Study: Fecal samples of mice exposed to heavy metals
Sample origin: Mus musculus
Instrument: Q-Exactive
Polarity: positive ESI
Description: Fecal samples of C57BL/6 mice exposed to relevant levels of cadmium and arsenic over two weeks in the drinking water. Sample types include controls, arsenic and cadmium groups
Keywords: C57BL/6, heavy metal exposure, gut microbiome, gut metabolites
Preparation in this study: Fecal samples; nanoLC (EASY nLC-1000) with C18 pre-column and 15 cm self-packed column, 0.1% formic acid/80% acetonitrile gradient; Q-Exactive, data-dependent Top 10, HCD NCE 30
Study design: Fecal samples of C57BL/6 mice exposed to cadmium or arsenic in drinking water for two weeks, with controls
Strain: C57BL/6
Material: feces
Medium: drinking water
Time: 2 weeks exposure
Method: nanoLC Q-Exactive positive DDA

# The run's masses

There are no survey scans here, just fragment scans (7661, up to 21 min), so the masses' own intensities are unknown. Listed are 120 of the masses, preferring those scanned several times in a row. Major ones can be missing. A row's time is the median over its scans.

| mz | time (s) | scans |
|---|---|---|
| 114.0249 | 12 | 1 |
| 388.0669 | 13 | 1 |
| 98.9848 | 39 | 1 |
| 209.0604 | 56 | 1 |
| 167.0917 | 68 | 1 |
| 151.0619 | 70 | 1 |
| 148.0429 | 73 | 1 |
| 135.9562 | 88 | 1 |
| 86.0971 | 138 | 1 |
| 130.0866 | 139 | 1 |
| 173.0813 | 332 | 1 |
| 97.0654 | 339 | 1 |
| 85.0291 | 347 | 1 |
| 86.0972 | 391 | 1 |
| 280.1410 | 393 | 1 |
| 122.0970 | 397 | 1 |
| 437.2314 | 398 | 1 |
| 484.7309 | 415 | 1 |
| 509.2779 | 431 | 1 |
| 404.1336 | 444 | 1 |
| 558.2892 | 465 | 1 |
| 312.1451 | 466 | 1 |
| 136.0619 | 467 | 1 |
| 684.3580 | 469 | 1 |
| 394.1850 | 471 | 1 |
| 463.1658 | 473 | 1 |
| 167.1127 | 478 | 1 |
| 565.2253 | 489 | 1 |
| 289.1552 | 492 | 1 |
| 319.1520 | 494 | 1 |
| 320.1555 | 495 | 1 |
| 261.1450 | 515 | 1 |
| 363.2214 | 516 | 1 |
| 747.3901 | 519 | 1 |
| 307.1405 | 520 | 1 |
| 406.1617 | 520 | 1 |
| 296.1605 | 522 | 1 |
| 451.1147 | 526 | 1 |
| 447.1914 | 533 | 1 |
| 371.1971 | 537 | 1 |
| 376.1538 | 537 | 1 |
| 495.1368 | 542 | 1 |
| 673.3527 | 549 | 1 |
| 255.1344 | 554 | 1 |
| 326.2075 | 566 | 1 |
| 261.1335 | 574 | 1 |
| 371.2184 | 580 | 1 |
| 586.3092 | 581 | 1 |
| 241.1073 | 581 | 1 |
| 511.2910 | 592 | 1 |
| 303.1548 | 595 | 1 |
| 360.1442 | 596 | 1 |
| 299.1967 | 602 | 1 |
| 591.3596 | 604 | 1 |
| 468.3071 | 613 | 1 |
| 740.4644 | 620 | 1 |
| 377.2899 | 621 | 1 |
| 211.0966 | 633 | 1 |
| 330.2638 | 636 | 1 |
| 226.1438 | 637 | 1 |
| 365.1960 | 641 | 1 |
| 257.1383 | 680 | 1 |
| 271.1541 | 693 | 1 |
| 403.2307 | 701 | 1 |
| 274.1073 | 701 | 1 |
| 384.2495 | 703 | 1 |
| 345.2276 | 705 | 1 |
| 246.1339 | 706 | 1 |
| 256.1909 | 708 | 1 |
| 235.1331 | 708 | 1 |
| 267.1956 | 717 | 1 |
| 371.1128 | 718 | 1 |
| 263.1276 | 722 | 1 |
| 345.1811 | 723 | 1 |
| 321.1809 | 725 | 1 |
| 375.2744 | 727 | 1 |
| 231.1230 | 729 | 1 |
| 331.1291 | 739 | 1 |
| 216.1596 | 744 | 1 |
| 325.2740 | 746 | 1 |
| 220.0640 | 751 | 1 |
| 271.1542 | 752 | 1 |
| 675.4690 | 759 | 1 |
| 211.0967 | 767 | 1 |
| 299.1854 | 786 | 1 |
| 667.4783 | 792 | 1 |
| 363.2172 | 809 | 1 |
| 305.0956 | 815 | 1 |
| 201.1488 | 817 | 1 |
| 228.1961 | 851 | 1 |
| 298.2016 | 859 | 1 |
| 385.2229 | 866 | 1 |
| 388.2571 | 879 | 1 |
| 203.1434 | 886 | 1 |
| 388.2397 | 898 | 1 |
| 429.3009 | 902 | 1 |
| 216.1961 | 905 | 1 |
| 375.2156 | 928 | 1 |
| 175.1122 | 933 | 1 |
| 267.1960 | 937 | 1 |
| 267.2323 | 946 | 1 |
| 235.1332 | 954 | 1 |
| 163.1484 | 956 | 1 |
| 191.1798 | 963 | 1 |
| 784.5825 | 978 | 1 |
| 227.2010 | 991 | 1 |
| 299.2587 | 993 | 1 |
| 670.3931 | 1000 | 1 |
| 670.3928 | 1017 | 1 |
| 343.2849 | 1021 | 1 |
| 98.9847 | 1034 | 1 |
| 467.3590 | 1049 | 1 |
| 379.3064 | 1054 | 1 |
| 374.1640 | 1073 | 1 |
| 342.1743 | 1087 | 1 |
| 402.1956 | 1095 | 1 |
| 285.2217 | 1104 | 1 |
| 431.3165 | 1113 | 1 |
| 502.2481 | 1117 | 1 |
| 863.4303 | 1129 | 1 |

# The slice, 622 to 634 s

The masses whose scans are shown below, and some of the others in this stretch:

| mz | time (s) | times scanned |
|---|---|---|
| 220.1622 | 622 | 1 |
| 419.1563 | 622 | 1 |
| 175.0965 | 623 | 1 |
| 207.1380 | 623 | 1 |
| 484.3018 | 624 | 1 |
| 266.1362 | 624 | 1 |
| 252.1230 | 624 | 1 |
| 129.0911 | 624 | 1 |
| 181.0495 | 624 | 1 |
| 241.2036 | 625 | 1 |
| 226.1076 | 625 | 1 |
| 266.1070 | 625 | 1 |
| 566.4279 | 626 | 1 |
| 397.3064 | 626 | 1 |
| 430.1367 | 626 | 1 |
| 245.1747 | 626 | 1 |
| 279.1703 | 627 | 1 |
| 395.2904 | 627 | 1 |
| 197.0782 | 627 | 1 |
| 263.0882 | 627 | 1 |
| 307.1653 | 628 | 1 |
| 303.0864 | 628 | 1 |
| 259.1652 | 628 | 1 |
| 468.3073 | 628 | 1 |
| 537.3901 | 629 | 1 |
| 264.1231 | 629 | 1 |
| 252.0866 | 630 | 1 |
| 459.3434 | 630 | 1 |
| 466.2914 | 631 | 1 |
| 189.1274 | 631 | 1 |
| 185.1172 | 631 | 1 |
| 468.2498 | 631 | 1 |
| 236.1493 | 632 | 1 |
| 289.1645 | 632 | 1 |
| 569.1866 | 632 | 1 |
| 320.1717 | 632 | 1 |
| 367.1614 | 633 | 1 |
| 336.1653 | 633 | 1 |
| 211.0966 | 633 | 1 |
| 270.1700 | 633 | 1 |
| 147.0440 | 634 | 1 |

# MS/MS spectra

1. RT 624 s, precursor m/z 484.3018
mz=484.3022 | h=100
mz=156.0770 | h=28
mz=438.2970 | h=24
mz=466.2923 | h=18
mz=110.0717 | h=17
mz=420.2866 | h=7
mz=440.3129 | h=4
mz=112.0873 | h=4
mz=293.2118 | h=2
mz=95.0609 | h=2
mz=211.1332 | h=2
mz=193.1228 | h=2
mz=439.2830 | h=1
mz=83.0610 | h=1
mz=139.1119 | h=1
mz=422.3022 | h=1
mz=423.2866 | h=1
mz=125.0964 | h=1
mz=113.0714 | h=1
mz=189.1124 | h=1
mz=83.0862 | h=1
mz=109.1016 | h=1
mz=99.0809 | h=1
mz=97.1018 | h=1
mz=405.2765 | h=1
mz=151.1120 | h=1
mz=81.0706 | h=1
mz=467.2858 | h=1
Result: Neutral losses: H2O to 466.2923, CO2 to 440.3129, CH2O2 to 438.2970, CH2O2 + H2O to 420.2866. Formula candidates: C24H42N3O7+ 0.75. Top candidate: [M+H]+ of C24H41N3O7. If C24H42N3O7+: fragment formulas: 466.2923 C24H40N3O6+, 440.3129 C23H42N3O5+, 439.2830 C23H39N2O6+, 438.2970 C23H40N3O5+, 420.2866 C23H38N3O4+, 293.2118 C18H29O3+, 211.1332 C12H19O3+, 193.1228 C12H17O2+, 156.0770 C6H10N3O2+, 112.0873 C5H10N3+, 110.0717 C5H8N3+, 95.0609 C5H7N2+, 83.0610 C4H7N2+. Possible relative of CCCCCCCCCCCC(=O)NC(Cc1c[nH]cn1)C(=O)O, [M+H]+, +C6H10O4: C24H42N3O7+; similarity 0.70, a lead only.

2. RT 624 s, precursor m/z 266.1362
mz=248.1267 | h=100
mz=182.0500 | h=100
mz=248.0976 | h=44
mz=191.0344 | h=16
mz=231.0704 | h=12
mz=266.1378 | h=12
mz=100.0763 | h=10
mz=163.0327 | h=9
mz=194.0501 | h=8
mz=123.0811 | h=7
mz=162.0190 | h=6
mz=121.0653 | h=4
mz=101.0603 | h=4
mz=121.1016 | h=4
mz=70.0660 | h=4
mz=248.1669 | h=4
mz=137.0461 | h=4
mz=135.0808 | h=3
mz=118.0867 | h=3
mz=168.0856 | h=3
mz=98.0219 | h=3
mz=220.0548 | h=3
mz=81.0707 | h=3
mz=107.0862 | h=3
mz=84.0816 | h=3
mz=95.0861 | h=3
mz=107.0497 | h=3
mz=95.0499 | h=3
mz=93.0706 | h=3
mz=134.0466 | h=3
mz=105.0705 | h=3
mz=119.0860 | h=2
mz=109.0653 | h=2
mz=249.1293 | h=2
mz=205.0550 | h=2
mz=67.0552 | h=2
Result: Best ion formula, uncertain: C12H21NNaO4+. Another ion of the same compound would help confirm this.

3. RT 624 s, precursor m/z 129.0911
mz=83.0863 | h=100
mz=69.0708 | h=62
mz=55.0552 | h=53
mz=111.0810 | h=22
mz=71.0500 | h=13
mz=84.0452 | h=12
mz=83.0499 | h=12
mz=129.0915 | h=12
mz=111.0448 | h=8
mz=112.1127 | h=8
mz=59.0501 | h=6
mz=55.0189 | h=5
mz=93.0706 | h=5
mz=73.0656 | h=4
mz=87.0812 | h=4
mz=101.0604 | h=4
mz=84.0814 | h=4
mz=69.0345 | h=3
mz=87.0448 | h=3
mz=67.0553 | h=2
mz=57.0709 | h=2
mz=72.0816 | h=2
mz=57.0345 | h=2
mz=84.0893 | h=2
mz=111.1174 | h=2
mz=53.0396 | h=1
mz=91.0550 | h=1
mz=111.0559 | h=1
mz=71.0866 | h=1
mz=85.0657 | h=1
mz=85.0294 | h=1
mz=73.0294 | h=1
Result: C7H13O2+; most likely C7H12O2 as [M+H]+. No structure assigned. (p = 0.90).
Fragment ions: 129.0915 precursor | 111.0810 C7H11O+ | 93.0706 C7H9+ | 83.0863 C6H11+ | 83.0499 C5H7O+ | 73.0656 C4H9O+ | 71.0500 C4H7O+ | 69.0708 C5H9+ | 59.0501 C3H7O+ | 55.0552 C4H7+ | 55.0189 C3H3O+

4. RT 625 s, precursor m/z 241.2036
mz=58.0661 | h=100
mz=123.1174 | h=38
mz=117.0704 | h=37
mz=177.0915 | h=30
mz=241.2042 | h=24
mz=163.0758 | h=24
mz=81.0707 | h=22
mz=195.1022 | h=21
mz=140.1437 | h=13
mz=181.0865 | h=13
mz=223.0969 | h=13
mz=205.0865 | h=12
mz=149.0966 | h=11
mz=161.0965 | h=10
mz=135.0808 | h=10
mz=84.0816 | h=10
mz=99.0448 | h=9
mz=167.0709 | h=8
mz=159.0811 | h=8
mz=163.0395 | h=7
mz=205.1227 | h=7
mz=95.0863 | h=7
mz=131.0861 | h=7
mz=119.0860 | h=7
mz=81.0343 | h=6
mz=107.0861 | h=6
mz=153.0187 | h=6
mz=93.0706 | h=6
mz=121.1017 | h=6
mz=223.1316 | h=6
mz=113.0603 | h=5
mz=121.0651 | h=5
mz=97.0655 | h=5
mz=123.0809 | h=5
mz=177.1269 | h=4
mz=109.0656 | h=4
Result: By mass alone: 140.1437 C9H18N+, 84.0816 C5H10N+, 58.0661 C3H8N+.

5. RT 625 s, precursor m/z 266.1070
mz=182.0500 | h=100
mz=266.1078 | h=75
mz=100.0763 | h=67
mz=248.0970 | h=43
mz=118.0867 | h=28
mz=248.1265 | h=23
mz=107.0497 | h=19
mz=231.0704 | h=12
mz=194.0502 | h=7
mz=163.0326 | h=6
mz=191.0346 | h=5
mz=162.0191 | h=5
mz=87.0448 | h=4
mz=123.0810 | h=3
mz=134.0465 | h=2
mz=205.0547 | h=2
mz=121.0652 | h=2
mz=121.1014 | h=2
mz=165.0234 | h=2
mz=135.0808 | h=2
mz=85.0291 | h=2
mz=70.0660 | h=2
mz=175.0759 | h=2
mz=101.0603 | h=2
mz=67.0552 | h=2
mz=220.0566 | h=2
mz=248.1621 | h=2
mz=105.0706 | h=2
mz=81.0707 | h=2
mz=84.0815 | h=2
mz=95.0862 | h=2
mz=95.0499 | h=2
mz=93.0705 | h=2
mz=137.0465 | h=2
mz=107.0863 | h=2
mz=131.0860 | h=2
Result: [M+H]+ of C11H15N5OS; best candidate, uncertain: CSc1nc(NCC=C(C)CO)c2[nH]cnc2n1. (p = 0.64).
Fragment ions: 266.1078 precursor | 248.0970 C11H14N5S+ | 231.0704 C11H11N4S+ | 194.0502 C7H8N5S+ | 182.0500 C6H8N5S+ | 163.0326 C8H7N2S+ | 107.0497 C7H7O+ | 100.0763 C5H10NO+
Structure candidates for C11H15N5OS [M+H]+, most likely first: CSc1nc(NCC=C(C)CO)c2[nH]cnc2n1, p=0.64 | C=C(C)CC(O)Nc1nc(SC)nc2nc[nH]c12, p=0.03 | not listed, p=0.33

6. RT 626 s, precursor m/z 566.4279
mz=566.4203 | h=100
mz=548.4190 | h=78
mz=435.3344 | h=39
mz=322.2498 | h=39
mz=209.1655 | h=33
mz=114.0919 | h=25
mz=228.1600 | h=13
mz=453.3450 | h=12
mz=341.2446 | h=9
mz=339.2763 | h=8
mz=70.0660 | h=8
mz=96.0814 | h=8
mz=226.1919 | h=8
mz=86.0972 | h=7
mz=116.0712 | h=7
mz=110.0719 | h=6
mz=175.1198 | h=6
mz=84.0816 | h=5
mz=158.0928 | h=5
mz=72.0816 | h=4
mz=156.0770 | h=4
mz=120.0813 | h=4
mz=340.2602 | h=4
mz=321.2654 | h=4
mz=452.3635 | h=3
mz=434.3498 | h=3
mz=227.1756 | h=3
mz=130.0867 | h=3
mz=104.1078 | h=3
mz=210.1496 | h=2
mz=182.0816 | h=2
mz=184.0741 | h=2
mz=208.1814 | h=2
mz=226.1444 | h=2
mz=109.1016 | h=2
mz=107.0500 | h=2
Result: Neutral losses: H2O to 548.4190. Formula candidates: C30H56N5O5+ 0.56. Top candidate: [M+H]+ of C30H55N5O5. If C30H56N5O5+: peaks explained: 548.4190 C30H54N5O4+, 453.3450 C24H45N4O4+, 435.3344 C24H43N4O3+, 434.3498 C24H44N5O2+, 341.2446 C18H33N2O4+, 340.2602 C18H34N3O3+, 339.2763 C18H35N4O2+, 322.2498 C18H32N3O2+, 228.1600 C12H22NO3+, 226.1919 C12H24N3O+, 209.1655 C12H21N2O+, 175.1198 C6H15N4O2+, 158.0928 C6H12N3O2+, 156.0770 C6H10N3O2+, 120.0813 C8H10N+, 116.0712 C5H10NO2+, 114.0919 C6H12NO+, 110.0719 C5H8N3+, 96.0814 C6H10N+, 86.0972 C5H12N+, 84.0816 C5H10N+, 72.0816 C4H10N+, 70.0660 C4H8N+.

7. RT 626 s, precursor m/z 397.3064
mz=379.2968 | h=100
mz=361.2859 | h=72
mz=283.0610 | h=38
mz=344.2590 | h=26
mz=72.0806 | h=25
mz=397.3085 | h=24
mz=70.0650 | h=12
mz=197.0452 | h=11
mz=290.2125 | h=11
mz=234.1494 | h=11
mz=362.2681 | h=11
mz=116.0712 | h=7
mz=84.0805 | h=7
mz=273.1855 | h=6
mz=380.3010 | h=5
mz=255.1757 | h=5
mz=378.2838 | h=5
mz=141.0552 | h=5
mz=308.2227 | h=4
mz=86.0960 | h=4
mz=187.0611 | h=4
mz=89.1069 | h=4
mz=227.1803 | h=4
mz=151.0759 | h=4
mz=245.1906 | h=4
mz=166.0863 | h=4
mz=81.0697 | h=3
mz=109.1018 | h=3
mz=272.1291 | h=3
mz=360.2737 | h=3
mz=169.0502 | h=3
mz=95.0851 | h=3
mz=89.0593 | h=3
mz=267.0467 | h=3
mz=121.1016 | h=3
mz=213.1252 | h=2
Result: C22H41N2O4+; most likely C22H40N2O4 as [M+H]+. No structure assigned. (p = 0.84).
Fragment ions: 397.3085 precursor | 379.2968 C22H39N2O3+ | 361.2859 C22H37N2O2+ | 344.2590 C22H34NO2+ | 308.2227 C18H30NO3+ | 141.0552 C7H9O3+ | 116.0712 C5H10NO2+ | 86.0960 C5H12N+ | 84.0805 C5H10N+ | 72.0806 C4H10N+ | 70.0650 C4H8N+

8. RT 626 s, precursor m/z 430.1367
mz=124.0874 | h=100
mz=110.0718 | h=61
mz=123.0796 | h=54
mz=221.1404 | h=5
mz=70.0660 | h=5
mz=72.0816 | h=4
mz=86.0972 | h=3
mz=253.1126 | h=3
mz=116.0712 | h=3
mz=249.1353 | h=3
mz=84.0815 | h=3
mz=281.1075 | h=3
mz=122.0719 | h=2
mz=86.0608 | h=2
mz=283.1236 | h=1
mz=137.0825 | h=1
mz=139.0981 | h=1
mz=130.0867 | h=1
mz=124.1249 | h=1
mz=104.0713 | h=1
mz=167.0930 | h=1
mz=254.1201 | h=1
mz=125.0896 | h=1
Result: By mass alone: 124.0874 C6H10N3+, 110.0718 C5H8N3+. Formula candidates: C20H24N5O2S2+ 0.26; C19H20N5O7+ 0.20.

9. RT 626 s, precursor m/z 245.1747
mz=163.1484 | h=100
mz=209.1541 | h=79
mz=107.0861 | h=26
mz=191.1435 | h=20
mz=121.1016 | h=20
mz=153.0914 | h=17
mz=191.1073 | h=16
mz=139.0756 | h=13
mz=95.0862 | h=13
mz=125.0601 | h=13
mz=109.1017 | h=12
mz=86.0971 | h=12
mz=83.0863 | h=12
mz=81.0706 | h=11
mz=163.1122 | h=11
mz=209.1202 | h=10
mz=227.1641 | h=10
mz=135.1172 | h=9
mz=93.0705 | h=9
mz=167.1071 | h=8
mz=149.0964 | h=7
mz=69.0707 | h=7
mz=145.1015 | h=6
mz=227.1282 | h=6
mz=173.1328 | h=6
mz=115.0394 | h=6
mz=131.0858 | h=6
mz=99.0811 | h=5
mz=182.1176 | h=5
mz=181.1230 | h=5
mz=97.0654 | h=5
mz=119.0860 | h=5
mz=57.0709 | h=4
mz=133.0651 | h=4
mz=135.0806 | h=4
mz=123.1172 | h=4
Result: Neutral losses: H2O to 227.1641, 2 H2O to 209.1541, 3 H2O to 191.1435. By mass alone: 115.0394 C5H7O3+, 109.1017 C8H13+, 99.0811 C6H11O+, 95.0862 C7H11+, 86.0971 C5H12N+, 83.0863 C6H11+, 81.0706 C6H9+, 69.0707 C5H9+.

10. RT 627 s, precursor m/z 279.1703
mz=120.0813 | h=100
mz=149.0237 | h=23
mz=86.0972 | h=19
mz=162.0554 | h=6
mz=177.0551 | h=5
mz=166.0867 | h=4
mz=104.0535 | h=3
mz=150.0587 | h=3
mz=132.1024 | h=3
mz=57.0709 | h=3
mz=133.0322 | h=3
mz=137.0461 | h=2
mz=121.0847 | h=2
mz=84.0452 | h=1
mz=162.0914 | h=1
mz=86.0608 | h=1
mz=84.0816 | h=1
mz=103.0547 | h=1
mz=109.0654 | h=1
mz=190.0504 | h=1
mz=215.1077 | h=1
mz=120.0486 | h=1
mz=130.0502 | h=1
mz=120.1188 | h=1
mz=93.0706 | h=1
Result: C15H23N2O3+; most likely C15H22N2O3 as [M+H]+. No structure assigned. (p = 0.93). Class: Carboxylic acids and derivatives.
Fragment ions: 177.0551 C10H9O3+ | 162.0554 C9H8NO2+ | 149.0237 C8H5O3+ | 120.0813 C8H10N+ | 86.0972 C5H12N+
Structure candidates for C15H22N2O3 [M+H]+, most likely first: H-Leu-Phe-OH, CC(C)CC(N)C(=O)NC(Cc1ccccc1)C(=O)O, p=0.12 | H-Phe-Leu-OH, CC(C)CC(NC(=O)C(N)Cc1ccccc1)C(=O)O, p=0.06 | H-Ile-Phe, CCC(C)C(N)C(=O)NC(Cc1ccccc1)C(=O)O, p=0.05 | Phenylalanylisoleucine, CCC(C)C(NC(=O)C(N)Cc1ccccc1)C(=O)O, p=0.03 | not listed, p=0.74

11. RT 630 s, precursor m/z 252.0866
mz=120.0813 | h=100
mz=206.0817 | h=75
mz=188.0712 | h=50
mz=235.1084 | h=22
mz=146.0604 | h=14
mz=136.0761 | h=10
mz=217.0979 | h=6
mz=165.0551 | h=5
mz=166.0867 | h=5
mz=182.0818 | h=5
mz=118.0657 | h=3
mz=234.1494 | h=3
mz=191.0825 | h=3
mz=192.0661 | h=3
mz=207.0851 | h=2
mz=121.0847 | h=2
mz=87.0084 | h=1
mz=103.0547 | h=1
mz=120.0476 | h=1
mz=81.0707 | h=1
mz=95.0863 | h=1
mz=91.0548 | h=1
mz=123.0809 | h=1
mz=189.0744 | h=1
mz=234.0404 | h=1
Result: Likely n-carboxyacetyl-d-phenylalanine, O=C(O)CC(=O)NC(Cc1ccccc1)C(=O)O (C12H13NO5, [M+H]+). (p = 0.74). Class: Carboxylic acids and derivatives.
Fragment ions: 206.0817 C11H12NO3+ | 188.0712 C11H10NO2+ | 182.0818 C9H12NO3+ | 166.0867 C9H12NO2+ (*NC(Cc1ccccc1)C(=O)O) | 165.0551 C9H9O3+ | 146.0604 C9H8NO+ | 136.0761 C8H10NO+ | 120.0813 C8H10N+ phenylalanine immonium
Structure candidates for C12H13NO5 [M+H]+, most likely first: n-carboxyacetyl-d-phenylalanine, O=C(O)CC(=O)NC(Cc1ccccc1)C(=O)O, p=0.74 | not listed, p=0.26

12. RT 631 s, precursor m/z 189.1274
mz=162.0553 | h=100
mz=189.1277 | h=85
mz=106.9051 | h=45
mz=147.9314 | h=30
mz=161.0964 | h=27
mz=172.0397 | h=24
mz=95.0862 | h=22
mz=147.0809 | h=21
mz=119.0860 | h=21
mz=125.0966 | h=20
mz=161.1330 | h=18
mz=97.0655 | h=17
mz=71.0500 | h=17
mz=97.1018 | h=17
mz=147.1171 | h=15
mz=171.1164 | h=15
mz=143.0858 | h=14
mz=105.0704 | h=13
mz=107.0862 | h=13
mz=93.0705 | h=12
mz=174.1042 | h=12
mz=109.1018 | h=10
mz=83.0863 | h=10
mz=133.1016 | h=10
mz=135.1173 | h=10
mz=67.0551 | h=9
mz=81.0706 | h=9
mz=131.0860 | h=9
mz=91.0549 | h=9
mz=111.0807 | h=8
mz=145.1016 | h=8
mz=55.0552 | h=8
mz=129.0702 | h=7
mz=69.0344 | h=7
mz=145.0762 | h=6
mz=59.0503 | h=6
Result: Composition C13H17O+; not identified further. (p = 0.98).
Fragment ions: 189.1277 precursor | 174.1042 C12H14O+• | 161.1330 C12H17+ | 161.0964 C11H13O+ | 147.1171 C11H15+ | 147.0809 C10H11O+ | 145.1016 C11H13+ | 143.0858 C11H11+ | 135.1173 C10H15+ | 133.1016 C10H13+ | 131.0860 C10H11+ | 129.0702 C10H9+ | 125.0966 C8H13O+ | 119.0860 C9H11+ | 111.0807 C7H11O+ | 109.1018 C8H13+ | 107.0862 C8H11+ | 105.0704 C8H9+ | 97.1018 C7H13+ | 97.0655 C6H9O+ | 95.0862 C7H11+ | 93.0705 C7H9+ | 91.0549 C7H7+ | 83.0863 C6H11+ | 81.0706 C6H9+ | 71.0500 C4H7O+ | 69.0344 C4H5O+ | 67.0551 C5H7+ | 59.0503 C3H7O+ | 55.0552 C4H7+

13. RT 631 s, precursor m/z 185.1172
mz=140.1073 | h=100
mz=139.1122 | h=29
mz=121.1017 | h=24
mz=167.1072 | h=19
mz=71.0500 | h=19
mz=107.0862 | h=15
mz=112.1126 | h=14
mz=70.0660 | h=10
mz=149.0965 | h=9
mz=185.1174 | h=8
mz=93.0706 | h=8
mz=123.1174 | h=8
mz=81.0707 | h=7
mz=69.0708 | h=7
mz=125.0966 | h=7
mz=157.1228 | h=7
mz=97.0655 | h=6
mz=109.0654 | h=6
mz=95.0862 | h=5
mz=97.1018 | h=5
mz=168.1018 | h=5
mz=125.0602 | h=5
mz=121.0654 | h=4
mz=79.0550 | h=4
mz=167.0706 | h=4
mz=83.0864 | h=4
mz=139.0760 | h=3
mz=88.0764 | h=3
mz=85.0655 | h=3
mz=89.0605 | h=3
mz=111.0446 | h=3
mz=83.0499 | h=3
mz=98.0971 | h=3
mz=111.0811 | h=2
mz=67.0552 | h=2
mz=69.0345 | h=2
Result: C10H17O3+; most likely C10H16O3 as [M+H]+. No structure assigned.

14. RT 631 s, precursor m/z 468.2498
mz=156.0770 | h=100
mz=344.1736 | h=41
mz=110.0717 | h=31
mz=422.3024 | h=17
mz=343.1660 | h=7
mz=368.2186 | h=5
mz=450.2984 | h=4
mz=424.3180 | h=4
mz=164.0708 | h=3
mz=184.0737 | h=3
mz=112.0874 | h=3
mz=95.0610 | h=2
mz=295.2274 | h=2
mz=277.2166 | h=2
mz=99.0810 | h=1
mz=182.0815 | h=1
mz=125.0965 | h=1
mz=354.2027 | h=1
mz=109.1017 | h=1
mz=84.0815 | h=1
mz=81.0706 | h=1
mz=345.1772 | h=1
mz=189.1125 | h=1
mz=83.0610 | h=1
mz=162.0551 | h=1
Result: Best ion formula, uncertain: C26H34N3O5+. Another ion of the same compound would help confirm this. (p = 0.65).
Fragment ions: 368.2186 C18H30N3O5+ | 344.1736 C19H24N2O4+• | 343.1660 C19H23N2O4+ | 156.0770 C6H10N3O2+ | 110.0717 C5H8N3+

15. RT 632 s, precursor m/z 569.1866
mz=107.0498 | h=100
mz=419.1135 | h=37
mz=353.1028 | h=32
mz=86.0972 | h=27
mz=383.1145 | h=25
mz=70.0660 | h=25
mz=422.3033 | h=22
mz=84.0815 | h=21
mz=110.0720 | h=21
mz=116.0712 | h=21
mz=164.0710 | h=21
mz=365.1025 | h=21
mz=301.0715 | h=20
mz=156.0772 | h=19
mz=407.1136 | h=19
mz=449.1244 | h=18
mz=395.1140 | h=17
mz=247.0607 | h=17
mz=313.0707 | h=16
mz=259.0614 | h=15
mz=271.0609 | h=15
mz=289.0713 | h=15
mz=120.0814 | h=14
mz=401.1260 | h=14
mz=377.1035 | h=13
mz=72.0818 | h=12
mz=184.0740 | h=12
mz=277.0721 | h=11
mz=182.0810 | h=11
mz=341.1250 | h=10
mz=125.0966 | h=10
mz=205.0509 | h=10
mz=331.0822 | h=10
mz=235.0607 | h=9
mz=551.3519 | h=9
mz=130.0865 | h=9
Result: By mass alone: 156.0772 C6H10N3O2+, 120.0814 C8H10N+, 116.0712 C5H10NO2+, 107.0498 C7H7O+, 86.0972 C5H12N+, 84.0815 C5H10N+, 72.0818 C4H10N+, 70.0660 C4H8N+.

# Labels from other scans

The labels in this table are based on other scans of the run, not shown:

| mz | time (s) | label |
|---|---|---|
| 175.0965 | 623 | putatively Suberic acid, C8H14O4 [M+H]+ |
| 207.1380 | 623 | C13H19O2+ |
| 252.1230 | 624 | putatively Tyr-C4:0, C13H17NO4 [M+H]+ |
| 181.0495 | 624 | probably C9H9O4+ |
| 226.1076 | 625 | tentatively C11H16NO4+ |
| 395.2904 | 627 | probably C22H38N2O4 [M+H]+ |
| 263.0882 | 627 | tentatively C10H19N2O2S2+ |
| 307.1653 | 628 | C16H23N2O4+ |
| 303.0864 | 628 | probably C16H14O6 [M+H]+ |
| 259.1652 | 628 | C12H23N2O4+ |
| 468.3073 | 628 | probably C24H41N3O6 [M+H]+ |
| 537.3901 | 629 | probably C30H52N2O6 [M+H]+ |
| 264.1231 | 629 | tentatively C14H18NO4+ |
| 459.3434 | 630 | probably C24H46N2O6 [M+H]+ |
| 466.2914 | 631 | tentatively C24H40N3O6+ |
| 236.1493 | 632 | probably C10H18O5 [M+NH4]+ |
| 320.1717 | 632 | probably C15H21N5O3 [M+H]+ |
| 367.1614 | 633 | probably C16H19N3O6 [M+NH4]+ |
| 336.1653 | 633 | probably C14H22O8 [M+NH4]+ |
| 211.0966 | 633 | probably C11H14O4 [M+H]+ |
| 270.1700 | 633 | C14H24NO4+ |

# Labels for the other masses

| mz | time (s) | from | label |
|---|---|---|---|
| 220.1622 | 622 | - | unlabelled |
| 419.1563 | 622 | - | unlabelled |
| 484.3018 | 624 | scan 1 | unlabelled |
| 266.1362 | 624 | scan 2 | tentatively C12H21NNaO4+ |
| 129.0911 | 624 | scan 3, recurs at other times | probably C7H12O2 [M+H]+ (perhaps background, or a peak's tail) |
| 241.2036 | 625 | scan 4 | unlabelled |
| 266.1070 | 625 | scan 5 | tentatively CSc1nc(NCC=C(C)CO)c2[nH]cnc2n1, C11H15N5OS [M+H]+ |
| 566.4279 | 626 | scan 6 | unlabelled |
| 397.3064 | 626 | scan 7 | probably C22H40N2O4 [M+H]+ |
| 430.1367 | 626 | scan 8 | unlabelled |
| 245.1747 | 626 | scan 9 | unlabelled |
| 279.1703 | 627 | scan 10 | probably C15H22N2O3 [M+H]+ |
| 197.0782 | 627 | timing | probably [M+Na]+ of the molecule that gives 175.0965 (putatively Suberic acid) |
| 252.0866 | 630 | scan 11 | likely n-carboxyacetyl-d-phenylalanine, C12H13NO5 [M+H]+ |
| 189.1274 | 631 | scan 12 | C13H17O+ |
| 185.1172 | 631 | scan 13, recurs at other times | probably C10H16O3 [M+H]+ (perhaps background, or a peak's tail) |
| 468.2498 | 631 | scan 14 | tentatively C26H34N3O5+ |
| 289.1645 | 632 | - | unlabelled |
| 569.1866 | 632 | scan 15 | unlabelled |
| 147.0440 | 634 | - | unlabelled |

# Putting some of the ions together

- At 623 s, 2 masses probably come from one molecule, putatively Suberic acid (C8H14O4): 175.0965 [M+H]+ and 197.0782 [M+Na]+.